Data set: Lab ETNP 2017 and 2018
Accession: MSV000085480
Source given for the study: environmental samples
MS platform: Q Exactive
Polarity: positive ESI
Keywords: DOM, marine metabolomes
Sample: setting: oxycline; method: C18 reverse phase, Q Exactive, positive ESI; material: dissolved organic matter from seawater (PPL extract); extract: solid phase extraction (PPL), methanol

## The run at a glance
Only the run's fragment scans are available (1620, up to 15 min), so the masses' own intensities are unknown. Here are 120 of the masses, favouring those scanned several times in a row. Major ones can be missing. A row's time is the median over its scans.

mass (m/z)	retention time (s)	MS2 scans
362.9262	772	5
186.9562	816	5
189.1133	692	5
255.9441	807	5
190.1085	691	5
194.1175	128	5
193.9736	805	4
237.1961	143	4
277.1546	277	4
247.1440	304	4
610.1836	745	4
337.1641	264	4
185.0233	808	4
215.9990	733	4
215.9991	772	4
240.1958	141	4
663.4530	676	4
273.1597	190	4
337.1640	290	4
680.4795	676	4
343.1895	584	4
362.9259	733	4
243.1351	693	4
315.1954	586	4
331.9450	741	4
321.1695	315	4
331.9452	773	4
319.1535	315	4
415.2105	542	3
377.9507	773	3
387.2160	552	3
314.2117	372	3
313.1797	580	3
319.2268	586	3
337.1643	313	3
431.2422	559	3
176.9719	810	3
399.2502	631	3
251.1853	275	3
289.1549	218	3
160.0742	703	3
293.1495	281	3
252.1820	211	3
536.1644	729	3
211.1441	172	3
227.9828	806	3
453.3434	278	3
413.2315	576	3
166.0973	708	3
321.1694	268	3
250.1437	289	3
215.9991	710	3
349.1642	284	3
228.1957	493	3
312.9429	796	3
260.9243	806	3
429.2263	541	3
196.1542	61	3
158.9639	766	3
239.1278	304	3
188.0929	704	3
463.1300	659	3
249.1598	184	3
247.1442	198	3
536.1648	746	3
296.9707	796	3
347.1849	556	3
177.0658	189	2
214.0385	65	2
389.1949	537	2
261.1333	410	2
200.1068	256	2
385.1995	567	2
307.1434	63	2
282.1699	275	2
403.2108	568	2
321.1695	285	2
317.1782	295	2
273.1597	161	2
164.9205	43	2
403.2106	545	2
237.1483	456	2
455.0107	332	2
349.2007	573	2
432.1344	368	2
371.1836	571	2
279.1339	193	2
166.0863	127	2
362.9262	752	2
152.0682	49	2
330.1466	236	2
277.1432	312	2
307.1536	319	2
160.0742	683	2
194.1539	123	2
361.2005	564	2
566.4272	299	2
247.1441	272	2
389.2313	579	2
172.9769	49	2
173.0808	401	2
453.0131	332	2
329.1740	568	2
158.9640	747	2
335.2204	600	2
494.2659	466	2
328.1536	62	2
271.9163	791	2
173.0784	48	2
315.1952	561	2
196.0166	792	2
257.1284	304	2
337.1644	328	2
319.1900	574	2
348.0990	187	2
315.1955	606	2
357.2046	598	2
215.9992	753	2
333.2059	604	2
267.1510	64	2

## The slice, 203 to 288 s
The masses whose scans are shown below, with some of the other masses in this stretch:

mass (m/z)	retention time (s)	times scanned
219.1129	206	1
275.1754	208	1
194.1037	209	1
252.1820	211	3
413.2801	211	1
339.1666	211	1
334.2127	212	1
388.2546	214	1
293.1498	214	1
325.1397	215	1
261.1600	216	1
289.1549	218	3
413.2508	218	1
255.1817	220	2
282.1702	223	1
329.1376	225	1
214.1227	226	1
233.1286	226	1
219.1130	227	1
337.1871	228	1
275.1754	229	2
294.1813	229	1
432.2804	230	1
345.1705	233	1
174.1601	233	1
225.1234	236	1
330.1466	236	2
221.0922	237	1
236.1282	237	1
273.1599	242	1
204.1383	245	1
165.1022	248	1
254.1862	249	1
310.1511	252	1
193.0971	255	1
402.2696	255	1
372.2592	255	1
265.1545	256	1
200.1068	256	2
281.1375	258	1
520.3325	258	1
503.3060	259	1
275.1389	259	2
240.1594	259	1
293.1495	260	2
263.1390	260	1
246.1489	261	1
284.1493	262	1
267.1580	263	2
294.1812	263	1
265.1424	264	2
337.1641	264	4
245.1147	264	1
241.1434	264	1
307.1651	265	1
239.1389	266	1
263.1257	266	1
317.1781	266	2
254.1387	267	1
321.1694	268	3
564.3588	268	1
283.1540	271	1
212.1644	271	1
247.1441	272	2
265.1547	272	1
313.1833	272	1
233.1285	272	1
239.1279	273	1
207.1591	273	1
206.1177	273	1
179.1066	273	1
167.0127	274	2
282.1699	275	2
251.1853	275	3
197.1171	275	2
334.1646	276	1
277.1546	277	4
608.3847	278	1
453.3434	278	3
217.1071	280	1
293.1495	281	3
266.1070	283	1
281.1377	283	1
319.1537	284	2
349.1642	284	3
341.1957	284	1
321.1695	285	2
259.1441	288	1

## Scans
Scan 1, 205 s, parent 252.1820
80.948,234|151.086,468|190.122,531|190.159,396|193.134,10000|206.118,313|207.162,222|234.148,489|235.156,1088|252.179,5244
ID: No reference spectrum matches. Formula: undetermined. Losses from the precursor: NH3 to 235.156.

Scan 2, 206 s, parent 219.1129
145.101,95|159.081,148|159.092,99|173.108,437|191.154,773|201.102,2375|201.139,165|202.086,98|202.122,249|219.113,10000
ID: C12H15N2O2+; most likely C12H14N2O2 as [M+H]+. No structure assigned.
Fragment ions: m/z 159.081 C11H11O+ (CH4N2O lost); m/z 159.092 C10H11N2+ (C2H4O2 lost); m/z 173.108 C11H13N2+ (CH2O2 lost); m/z 201.102 C12H13N2O+ (H2O lost); m/z 202.086 C12H12NO2+ (NH3 lost); m/z 219.113 precursor

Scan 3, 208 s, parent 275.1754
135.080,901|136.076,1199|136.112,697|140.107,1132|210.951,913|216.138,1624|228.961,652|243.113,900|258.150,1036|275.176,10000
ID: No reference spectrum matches. Formula candidates: C16H23N2O2+ 0.83. The first would be C16H22N2O2 as [M+H]+. Under C16H23N2O2+: assigned ions: 216.138 C14H18NO+, 140.107 C8H14NO+, 136.112 C9H14N+, 136.076 C8H10NO+, 135.080 C9H11O+. Losses from the precursor: NH3 to 258.150.

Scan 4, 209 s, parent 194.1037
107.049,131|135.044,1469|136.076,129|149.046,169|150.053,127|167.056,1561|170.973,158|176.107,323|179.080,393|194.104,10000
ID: Likely siloxane background ion.

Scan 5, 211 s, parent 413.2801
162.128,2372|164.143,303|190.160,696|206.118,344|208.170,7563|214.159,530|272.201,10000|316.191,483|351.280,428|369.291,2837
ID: C25H37N2O3+; most likely C25H36N2O3 as [M+H]+. No structure assigned.
Fragment ions: m/z 162.128 C11H16N+; m/z 190.160 C13H20N+; m/z 208.170 C13H22NO+; m/z 214.159 C15H20N+; m/z 272.201 C18H26NO+; m/z 316.191 C19H26NO3+ (C6H11N lost); m/z 351.280 C24H35N2+ (CH2O3 lost); m/z 369.291 C24H37N2O+ (CO2 lost)

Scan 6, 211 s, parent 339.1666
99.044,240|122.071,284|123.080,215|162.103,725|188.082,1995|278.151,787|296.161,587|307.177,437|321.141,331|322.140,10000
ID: C15H23N4O5+; most likely C15H22N4O5 as [M+H]+. No structure assigned.
Chance of each structure for C15H22N4O5 [M+H]+: Cc1cc2nc(NC(N)=O)n(CC(O)C(O)C(O)CO)c2cc1C (in silico), p=14%; not listed, p=86%
Fragment ions: m/z 162.103 C9H12N3+; m/z 188.082 C10H10N3O+; m/z 278.151 C14H20N3O3+ (CH3NO2 lost); m/z 296.161 C14H22N3O4+ (HNCO lost); m/z 322.140 C15H20N3O5+ (NH3 lost)

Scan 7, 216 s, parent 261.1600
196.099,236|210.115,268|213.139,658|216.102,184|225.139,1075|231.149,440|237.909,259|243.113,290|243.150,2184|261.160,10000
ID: C15H21N2O2+; most likely C15H20N2O2 as [M+H]+. No structure assigned.
Fragment ions: m/z 196.099 C13H12N2+•; m/z 210.115 C14H14N2+•; m/z 213.139 C14H17N2+ (CH4O2 lost); m/z 216.102 C13H14NO2+ (C2H7N lost); m/z 225.139 C15H17N2+ (2 H2O lost); m/z 231.149 C14H19N2O+ (CH2O lost); m/z 243.150 C15H19N2O+ (H2O lost); m/z 261.160 precursor

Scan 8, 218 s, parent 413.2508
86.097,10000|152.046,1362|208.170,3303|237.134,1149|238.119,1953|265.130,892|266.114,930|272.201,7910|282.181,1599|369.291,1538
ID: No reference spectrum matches. Formula: undetermined. Small ions: 152.046 C6H6N3O2+, 86.097 C5H12N+. Often a marker: 86.097 (leucine or isoleucine immonium); isomers are possible.

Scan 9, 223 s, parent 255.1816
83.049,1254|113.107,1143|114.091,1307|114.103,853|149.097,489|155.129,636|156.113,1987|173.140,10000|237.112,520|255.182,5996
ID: C12H23N4O2+; most likely C12H22N4O2 as [M+H]+. No structure assigned.
Fragment ions: m/z 83.049 C5H7O+; m/z 113.107 C6H13N2+; m/z 114.091 C6H12NO+; m/z 114.103 C5H12N3+; m/z 149.097 C10H13O+; m/z 155.129 C7H15N4+; m/z 156.113 C7H14N3O+ (C5H9NO lost); m/z 173.140 C7H17N4O+ (C5H6O lost); m/z 255.182 precursor

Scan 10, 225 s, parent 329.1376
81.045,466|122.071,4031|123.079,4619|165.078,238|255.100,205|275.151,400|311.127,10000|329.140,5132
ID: Ion formula probably C19H21O5+. May be an in-source fragment.
Fragment ions: m/z 311.127 C19H19O4+ (H2O lost); m/z 329.140 precursor

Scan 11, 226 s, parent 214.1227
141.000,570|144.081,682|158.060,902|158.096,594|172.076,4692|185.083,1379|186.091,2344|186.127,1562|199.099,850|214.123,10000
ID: The ion is C14H16NO+.
Fragment ions: m/z 144.081 C10H10N+ (C4H6O lost); m/z 158.060 C10H8NO+ (C4H8 lost); m/z 158.096 C11H12N+ (C3H4O lost); m/z 172.076 C11H10NO+ (C3H6 lost); m/z 185.083 C12H11NO+•; m/z 186.091 C12H12NO+ (C2H4 lost); m/z 186.127 C13H16N+ (CO lost); m/z 199.099 C13H13NO+•; m/z 214.123 precursor

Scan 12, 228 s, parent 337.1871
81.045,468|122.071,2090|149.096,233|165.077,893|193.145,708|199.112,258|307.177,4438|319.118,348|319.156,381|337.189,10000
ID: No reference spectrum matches. Formula candidates: C16H25N4O4+ 0.36. Losses from the precursor: CH2O to 307.177. Small ions: 149.096 C10H13O+, 122.071 C6H8N3+, 81.045 C4H5N2+.

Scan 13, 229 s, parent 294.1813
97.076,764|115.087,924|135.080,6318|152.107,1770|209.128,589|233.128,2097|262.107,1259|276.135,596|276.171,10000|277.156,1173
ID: C15H24N3O3+; most likely C15H23N3O3 as [M+H]+. No structure assigned. Likely class: Carboxylic acids and derivatives.
Fragment ions: m/z 97.076 C5H9N2+; m/z 115.087 C5H11N2O+; m/z 135.080 C9H11O+; m/z 152.107 C9H14NO+; m/z 209.128 C11H17N2O2+ (C4H7NO lost); m/z 233.128 C13H17N2O2+ (C2H7NO lost); m/z 276.171 C15H22N3O2+ (H2O lost); m/z 277.156 C15H21N2O3+ (NH3 lost)

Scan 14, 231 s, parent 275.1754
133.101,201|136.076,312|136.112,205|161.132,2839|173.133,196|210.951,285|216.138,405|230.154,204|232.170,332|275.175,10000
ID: Ion formula probably C16H23N2O2+.
Fragment ions: m/z 133.101 C10H13+; m/z 136.076 C8H10NO+; m/z 136.112 C9H14N+; m/z 161.132 C12H17+; m/z 173.133 C13H17+; m/z 216.138 C14H18NO+ (C2H5NO lost); m/z 230.154 C15H20NO+ (CH3NO lost); m/z 232.170 C15H22NO+ (HNCO lost); m/z 275.175 precursor

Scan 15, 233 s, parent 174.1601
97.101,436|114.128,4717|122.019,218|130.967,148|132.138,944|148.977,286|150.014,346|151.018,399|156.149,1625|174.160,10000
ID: C8H20N3O+; most likely C8H19N3O as [M+H]+. No structure assigned.
Chance of each structure for C8H19N3O [M+H]+: 2-(6-hydroxyheptyl)guanidine, CC(O)CCCCCN=C(N)N, p=9%; 2-(3-hydroxyheptyl)guanidine, CCCCC(O)CCN=C(N)N, p=8%; not listed, p=83%
Fragment ions: m/z 97.101 C7H13+ (CH7N3O lost); m/z 114.128 C7H16N+ (CH4N2O lost); m/z 132.138 C7H18NO+ (CH2N2 lost); m/z 156.149 C8H18N3+ (H2O lost); m/z 174.160 precursor

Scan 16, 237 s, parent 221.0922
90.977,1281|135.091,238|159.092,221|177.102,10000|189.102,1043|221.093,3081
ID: C11H13N2O3+; most likely C11H12N2O3 as [M+H]+. No structure assigned.
Fragment ions: m/z 177.102 C10H13N2O+ (CO2 lost); m/z 221.093 precursor

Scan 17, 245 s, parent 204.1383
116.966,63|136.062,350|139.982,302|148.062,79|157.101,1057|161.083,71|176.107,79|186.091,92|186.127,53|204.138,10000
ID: Ion formula probably C13H18NO+.
Fragment ions: m/z 157.101 C12H13+ (CH5NO lost); m/z 176.107 C11H14NO+ (C2H4 lost); m/z 186.127 C13H16N+ (H2O lost); m/z 204.138 precursor

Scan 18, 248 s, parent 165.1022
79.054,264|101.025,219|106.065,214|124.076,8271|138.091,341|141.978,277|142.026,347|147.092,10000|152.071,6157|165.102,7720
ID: The ion is C9H13N2O+. Likely class: Pyridines and derivatives.
Fragment ions: m/z 124.076 C7H10NO+ (C2H3N lost); m/z 147.092 C9H11N2+ (H2O lost); m/z 165.102 precursor

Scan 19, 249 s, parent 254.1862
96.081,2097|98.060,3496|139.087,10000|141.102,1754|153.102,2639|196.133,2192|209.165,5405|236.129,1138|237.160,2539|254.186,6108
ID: The ion is C13H24N3O2+. Likely class: Carboxylic acids and derivatives.
Fragment ions: m/z 96.081 C6H10N+; m/z 98.060 C5H8NO+; m/z 139.087 C7H11N2O+; m/z 141.102 C7H13N2O+; m/z 153.102 C8H13N2O+; m/z 196.133 C11H18NO2+ (C2H6N2 lost); m/z 209.165 C12H21N2O+ (CH3NO lost); m/z 237.160 C13H21N2O2+ (NH3 lost); m/z 254.186 precursor

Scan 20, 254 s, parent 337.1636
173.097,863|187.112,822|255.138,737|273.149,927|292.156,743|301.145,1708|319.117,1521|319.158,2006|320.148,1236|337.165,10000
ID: C18H25O6+; most likely C18H24O6 as [M+H]+. No structure assigned.
Fragment ions: m/z 173.097 C12H13O+; m/z 187.112 C13H15O+; m/z 255.138 C17H19O2+; m/z 273.149 C17H21O3+ (CH2O2 + H2O lost); m/z 337.165 precursor

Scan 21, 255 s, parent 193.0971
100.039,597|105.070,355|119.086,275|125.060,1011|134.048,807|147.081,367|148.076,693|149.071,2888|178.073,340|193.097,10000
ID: C10H13N2O2+; most likely C10H12N2O2 as [M+H]+. No structure assigned.
Fragment ions: m/z 100.039 C4H6NO2+ (C6H7N lost); m/z 105.070 C8H9+ (C2H4N2O2 lost); m/z 119.086 C9H11+ (CH2N2O2 lost); m/z 125.060 C7H9O2+ (C3H4N2 lost); m/z 134.048 C7H6N2O+•; m/z 148.076 C9H10NO+ (CH3NO lost); m/z 149.071 C8H9N2O+ (C2H4O lost); m/z 178.073 C9H10N2O2+•; m/z 193.097 precursor

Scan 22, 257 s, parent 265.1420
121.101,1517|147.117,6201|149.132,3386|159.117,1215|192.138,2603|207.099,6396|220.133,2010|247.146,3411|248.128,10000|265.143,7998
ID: Ion formula probably C15H21O4+. This spectrum alone may not be enough to confirm it. Much of the strong signal is not assigned to this ion.

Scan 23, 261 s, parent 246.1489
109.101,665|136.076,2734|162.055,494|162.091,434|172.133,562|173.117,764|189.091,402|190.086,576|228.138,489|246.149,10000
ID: The ion is C15H20NO2+.
Fragment ions: m/z 109.101 C8H13+; m/z 136.076 C8H10NO+; m/z 162.055 C9H8NO2+ (C6H12 lost); m/z 162.091 C10H12NO+ (C5H8O lost); m/z 189.091 C12H13O2+ (C3H7N lost); m/z 190.086 C11H12NO2+ (C4H8 lost); m/z 228.138 C15H18NO+ (H2O lost); m/z 246.149 precursor

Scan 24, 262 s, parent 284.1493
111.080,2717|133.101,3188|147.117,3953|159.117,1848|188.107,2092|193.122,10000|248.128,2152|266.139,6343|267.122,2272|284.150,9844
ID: The ion is C14H22NO5+.
Fragment ions: m/z 111.080 C7H11O+; m/z 133.101 C10H13+; m/z 147.117 C11H15+; m/z 159.117 C12H15+; m/z 188.107 C12H14NO+; m/z 193.122 C12H17O2+ (C2H5NO3 lost); m/z 248.128 C14H18NO3+ (2 H2O lost); m/z 266.139 C14H20NO4+ (H2O lost); m/z 284.150 precursor

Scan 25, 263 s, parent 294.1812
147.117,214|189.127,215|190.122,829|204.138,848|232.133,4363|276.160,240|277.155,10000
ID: The ion is C15H24N3O3+.
Fragment ions: m/z 190.122 C12H16NO+; m/z 204.138 C13H18NO+ (C2H6N2O2 lost); m/z 232.133 C14H18NO2+ (CH6N2O lost); m/z 277.155 C15H21N2O3+ (NH3 lost)

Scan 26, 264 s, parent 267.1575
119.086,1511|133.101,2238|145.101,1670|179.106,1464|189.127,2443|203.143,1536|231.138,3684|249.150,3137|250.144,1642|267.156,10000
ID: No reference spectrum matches. Formula: undetermined. Small ions: 145.101 C11H13+, 133.101 C10H13+, 119.086 C9H11+.

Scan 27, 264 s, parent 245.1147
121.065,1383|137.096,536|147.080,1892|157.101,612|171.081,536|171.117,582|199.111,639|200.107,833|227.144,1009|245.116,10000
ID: C13H18NaO3+; most likely C13H18O3 as [M+Na]+. No structure assigned.
Fragment ions: m/z 121.065 C8H9O+; m/z 137.096 C9H13O+; m/z 147.080 C10H11O+ (C3H7NaO2 lost); m/z 157.101 C12H13+; m/z 171.081 C12H11O+; m/z 171.117 C13H15+; m/z 245.116 precursor

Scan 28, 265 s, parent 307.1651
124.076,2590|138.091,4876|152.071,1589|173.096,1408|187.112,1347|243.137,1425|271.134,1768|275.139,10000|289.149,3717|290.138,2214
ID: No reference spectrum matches. Formula: undetermined. Losses from the precursor: NH3 to 290.138, CH4O to 275.139. Small ions: 152.071 C8H10NO2+, 138.091 C8H12NO+, 124.076 C7H10NO+.

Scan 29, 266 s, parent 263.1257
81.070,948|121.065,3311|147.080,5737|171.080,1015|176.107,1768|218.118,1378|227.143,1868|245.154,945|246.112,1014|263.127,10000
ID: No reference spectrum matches. Formula: undetermined. Small ions: 121.065 C8H9O+, 81.070 C6H9+.

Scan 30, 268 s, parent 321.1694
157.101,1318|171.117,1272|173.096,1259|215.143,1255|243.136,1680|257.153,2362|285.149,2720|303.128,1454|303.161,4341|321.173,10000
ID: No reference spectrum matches. Formula: undetermined. Losses from the precursor: 2 H2O to 285.149, CH2O2 + H2O to 257.153. Small ions: 171.117 C13H15+, 157.101 C12H13+.

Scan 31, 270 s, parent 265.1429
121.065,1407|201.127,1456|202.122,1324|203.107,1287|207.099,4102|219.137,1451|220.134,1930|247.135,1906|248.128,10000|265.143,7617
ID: C15H21O4+; most likely C15H20O4 as [M+H]+. No structure assigned.

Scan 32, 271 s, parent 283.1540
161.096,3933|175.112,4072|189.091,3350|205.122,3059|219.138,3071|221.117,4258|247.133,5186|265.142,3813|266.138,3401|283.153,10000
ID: C15H23O5+; most likely C15H22O5 as [M+H]+. No structure assigned.
Chance of each structure for C15H22O5 [M+H]+: artemisinin, CC1CCC2C(C)C(=O)OC3OC4(C)CCC1C32OO4, p=15%; CCC1C(=O)OC2OC3(C)CCC4CCCC1C42OO3, p=8%; not listed, p=77%
Fragment ions: m/z 161.096 C11H13O+; m/z 175.112 C12H15O+; m/z 189.091 C12H13O2+; m/z 205.122 C13H17O2+ (C2H6O3 lost); m/z 219.138 C14H19O2+ (CH2O2 + H2O lost); m/z 221.117 C13H17O3+ (C2H6O2 lost); m/z 247.133 C15H19O3+ (2 H2O lost); m/z 283.153 precursor

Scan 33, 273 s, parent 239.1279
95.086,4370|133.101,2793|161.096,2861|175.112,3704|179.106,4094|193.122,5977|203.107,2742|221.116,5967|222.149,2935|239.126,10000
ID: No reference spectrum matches. Formula: undetermined. Losses from the precursor: 2 H2O to 203.107, CH2O2 to 193.122, C2H4O2 to 179.106, CH2O2 + H2O to 175.112. Small ions: 133.101 C10H13+, 95.086 C7H11+.

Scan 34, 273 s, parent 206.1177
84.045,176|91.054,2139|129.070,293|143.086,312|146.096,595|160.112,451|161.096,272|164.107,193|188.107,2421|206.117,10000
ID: The ion is C12H16NO2+.
Fragment ions: m/z 84.045 C4H6NO+; m/z 91.054 C7H7+; m/z 129.070 C10H9+ (C2H7NO2 lost); m/z 143.086 C11H11+ (CH5NO2 lost); m/z 146.096 C10H12N+ (C2H4O2 lost); m/z 160.112 C11H14N+ (CH2O2 lost); m/z 161.096 C11H13O+ (CH3NO lost); m/z 164.107 C10H14NO+ (C2H2O lost); m/z 188.107 C12H14NO+ (H2O lost); m/z 206.117 precursor

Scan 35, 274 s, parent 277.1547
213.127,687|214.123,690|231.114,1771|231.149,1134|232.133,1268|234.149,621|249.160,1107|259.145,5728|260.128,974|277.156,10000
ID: C15H21N2O3+; most likely C15H20N2O3 as [M+H]+. No structure assigned.

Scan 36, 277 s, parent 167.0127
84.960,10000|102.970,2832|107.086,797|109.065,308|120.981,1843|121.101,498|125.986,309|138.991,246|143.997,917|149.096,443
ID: Likely inorganic or metal-containing ion.

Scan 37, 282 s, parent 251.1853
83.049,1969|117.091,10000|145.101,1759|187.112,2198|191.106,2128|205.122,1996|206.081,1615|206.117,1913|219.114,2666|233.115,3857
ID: C12H27O5+; most likely C12H26O5 as [M+H]+. No structure assigned.

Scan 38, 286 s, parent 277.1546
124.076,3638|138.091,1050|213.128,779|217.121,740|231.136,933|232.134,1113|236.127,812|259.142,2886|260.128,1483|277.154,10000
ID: Ion formula probably C15H21N2O3+.
Fragment ions: m/z 124.076 C7H10NO+; m/z 138.091 C8H12NO+; m/z 232.134 C14H18NO2+ (CH3NO lost); m/z 236.127 C13H18NO3+ (C2H3N lost); m/z 260.128 C15H18NO3+ (NH3 lost); m/z 277.154 precursor

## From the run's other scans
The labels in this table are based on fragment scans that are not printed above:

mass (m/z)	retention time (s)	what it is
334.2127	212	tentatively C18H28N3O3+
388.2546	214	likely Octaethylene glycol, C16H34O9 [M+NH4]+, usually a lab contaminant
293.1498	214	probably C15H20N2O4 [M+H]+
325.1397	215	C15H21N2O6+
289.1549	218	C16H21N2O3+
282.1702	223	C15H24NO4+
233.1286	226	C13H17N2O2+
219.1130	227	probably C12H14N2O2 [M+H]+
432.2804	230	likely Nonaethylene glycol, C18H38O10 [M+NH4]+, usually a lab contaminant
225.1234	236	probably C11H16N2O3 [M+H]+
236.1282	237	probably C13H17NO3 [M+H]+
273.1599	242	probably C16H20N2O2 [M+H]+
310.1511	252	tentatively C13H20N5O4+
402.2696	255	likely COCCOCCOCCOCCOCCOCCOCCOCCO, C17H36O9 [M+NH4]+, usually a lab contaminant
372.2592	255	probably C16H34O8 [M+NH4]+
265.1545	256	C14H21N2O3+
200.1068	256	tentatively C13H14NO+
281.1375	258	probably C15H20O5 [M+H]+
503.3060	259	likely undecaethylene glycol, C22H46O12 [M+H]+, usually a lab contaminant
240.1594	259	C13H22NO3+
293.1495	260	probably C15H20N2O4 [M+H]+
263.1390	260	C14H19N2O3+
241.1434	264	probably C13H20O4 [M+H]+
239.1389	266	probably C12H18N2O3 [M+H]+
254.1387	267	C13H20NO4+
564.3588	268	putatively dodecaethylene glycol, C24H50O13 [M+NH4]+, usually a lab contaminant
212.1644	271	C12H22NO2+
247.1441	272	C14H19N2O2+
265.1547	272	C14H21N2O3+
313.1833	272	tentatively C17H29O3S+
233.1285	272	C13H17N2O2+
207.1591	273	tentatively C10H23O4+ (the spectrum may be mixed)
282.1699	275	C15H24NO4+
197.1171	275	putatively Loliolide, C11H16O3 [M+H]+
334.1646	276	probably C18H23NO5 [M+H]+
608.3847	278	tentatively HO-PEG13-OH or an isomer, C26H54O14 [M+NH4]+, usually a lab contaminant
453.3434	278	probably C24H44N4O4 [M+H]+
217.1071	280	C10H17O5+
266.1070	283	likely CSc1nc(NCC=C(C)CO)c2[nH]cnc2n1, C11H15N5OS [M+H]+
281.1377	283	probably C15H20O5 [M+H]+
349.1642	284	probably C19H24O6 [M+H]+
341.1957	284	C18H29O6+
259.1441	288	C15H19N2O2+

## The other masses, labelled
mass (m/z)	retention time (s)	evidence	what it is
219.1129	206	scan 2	probably C12H14N2O2 [M+H]+
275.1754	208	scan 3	no label
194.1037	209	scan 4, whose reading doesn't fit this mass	no label
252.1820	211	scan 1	no label
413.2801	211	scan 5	probably C25H36N2O3 [M+H]+
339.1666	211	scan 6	probably C15H22N4O5 [M+H]+
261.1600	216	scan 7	probably C15H20N2O2 [M+H]+
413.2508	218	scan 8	no label
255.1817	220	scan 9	probably C12H22N4O2 [M+H]+
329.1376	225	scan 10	tentatively C19H21O5+
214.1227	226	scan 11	C14H16NO+
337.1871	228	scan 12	no label
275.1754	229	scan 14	tentatively C16H23N2O2+
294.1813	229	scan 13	probably C15H23N3O3 [M+H]+
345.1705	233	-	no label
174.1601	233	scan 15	probably C8H19N3O [M+H]+
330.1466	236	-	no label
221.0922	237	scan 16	probably C11H12N2O3 [M+H]+
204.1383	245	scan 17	tentatively C13H18NO+
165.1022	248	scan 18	C9H13N2O+
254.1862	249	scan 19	C13H24N3O2+
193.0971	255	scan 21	probably C10H12N2O2 [M+H]+
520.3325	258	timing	probably [M+NH4]+ of the molecule that gives 503.3060 (likely undecaethylene glycol), usually a lab contaminant
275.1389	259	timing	probably [M+H-H2O]+ of the molecule that gives 293.1495 (C15H20N2O4)
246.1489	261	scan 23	C15H20NO2+
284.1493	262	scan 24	C14H22NO5+
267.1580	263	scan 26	no label
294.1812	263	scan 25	C15H24N3O3+
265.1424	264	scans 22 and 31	probably C15H20O4 [M+H]+
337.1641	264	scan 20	probably C18H24O6 [M+H]+
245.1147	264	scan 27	probably C13H18O3 [M+Na]+
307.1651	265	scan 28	no label
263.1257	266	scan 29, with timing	probably [M+Na]+ of the molecule that gives 241.1434 (C13H20O4)
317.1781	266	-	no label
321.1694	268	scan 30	no label
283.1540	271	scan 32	probably C15H22O5 [M+H]+
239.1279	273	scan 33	no label
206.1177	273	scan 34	C12H16NO2+
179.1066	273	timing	probably [M+H-H2O]+ of the molecule that gives 197.1171 (putatively Loliolide)
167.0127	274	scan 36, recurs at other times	probably an inorganic or metal-containing ion (perhaps background, or a peak's tail)
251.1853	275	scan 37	probably C12H26O5 [M+H]+
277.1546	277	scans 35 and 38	probably C15H20N2O3 [M+H]+
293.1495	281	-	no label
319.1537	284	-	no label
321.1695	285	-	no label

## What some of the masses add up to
- At 259 s, 2 masses probably come from one molecule, likely undecaethylene glycol (C22H46O12), usually a lab contaminant: 503.3060 [M+H]+ and 520.3325 [M+NH4]+.
- At 260 s, 2 masses probably come from one molecule, C15H20N2O4: 293.1495 [M+H]+ and 275.1389 [M+H-H2O]+.
- At 264 s, 2 masses probably come from one molecule, C13H20O4: 241.1434 [M+H]+ and 263.1257 [M+Na]+.
- At 275 s, 2 masses probably come from one molecule, putatively Loliolide (C11H16O3): 197.1171 [M+H]+ and 179.1066 [M+H-H2O]+.